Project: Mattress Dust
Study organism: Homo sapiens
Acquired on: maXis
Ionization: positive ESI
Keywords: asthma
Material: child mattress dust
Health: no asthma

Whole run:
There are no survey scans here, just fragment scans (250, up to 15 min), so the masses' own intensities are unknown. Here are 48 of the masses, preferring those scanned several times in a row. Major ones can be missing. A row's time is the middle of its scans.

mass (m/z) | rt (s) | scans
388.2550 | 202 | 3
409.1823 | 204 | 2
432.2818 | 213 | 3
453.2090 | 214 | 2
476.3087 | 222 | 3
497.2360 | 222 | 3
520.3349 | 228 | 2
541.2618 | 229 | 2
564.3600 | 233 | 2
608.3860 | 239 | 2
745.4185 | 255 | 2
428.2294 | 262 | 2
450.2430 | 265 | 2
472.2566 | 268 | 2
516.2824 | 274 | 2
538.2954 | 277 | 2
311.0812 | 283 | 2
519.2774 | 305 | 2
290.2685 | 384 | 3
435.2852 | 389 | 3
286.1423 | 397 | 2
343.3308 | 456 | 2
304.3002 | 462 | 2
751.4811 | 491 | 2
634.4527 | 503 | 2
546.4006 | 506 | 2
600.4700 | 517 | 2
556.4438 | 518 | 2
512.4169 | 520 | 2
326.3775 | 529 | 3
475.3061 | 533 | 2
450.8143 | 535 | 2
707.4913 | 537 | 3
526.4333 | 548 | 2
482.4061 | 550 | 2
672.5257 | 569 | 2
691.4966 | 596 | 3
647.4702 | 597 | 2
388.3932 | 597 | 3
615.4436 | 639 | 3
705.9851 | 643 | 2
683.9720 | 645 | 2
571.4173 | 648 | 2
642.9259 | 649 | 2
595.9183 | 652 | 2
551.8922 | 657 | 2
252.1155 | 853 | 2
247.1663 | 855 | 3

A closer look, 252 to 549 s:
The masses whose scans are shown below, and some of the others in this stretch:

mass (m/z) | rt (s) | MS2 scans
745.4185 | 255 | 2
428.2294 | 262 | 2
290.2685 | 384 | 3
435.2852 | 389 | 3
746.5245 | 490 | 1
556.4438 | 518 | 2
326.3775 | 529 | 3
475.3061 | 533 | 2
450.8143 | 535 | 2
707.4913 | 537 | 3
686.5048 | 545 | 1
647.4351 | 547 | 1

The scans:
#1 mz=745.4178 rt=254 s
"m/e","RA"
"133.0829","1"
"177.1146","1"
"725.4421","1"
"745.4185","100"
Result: The ion is C32H66NaO17+. This ion alone may not settle the call.

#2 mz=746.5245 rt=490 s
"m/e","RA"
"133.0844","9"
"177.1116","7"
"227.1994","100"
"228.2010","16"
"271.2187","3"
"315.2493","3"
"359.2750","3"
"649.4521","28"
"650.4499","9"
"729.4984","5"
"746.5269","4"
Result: Tentatively CCCCCCCCCCCC(=O)OCCOCCOCCOCCOCCOCCOCCOCCOCCOCCOCCOCCO or a related isomer (C36H72O14, [M+NH4]+). Estimated probability 0.69. Likely class: Fatty Acyls.

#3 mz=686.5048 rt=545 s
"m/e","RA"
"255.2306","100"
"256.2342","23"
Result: Tentatively CCCCCCCCCCCCCC(=O)OCCOCCOCCOCCOCCOCCOCCOCCOCCOCCO or a related isomer (C34H68O12, [M+NH4]+). Estimated probability 0.57. Likely class: Fatty Acyls. A better scan would help confirm this.

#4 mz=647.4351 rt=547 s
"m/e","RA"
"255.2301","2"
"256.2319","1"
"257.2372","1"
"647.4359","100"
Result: The ion is C32H64NaO11+. This ion alone may not settle the call.

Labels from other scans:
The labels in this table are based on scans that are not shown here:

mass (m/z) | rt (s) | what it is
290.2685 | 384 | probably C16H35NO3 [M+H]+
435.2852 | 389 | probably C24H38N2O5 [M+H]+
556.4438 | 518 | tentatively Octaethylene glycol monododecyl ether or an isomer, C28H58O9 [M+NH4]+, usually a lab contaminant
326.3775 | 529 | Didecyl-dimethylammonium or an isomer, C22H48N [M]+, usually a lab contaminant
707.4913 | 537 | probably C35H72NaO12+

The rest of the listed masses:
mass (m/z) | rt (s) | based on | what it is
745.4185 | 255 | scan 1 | probably C32H66NaO17+
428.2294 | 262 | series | probably a PEG-type polymer or detergent, in a series 44.026 Da apart in neutral mass
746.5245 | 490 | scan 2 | tentatively CCCCCCCCCCCC(=O)OCCOCCOCCOCCOCCOCCOCCOCCOCCOCCOCCOCCO or an isomer, C36H72O14 [M+NH4]+, usually a lab contaminant
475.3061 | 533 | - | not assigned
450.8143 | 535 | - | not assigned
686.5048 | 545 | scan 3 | tentatively CCCCCCCCCCCCCC(=O)OCCOCCOCCOCCOCCOCCOCCOCCOCCOCCO or an isomer, C34H68O12 [M+NH4]+, usually a lab contaminant
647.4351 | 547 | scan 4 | probably C32H64NaO11+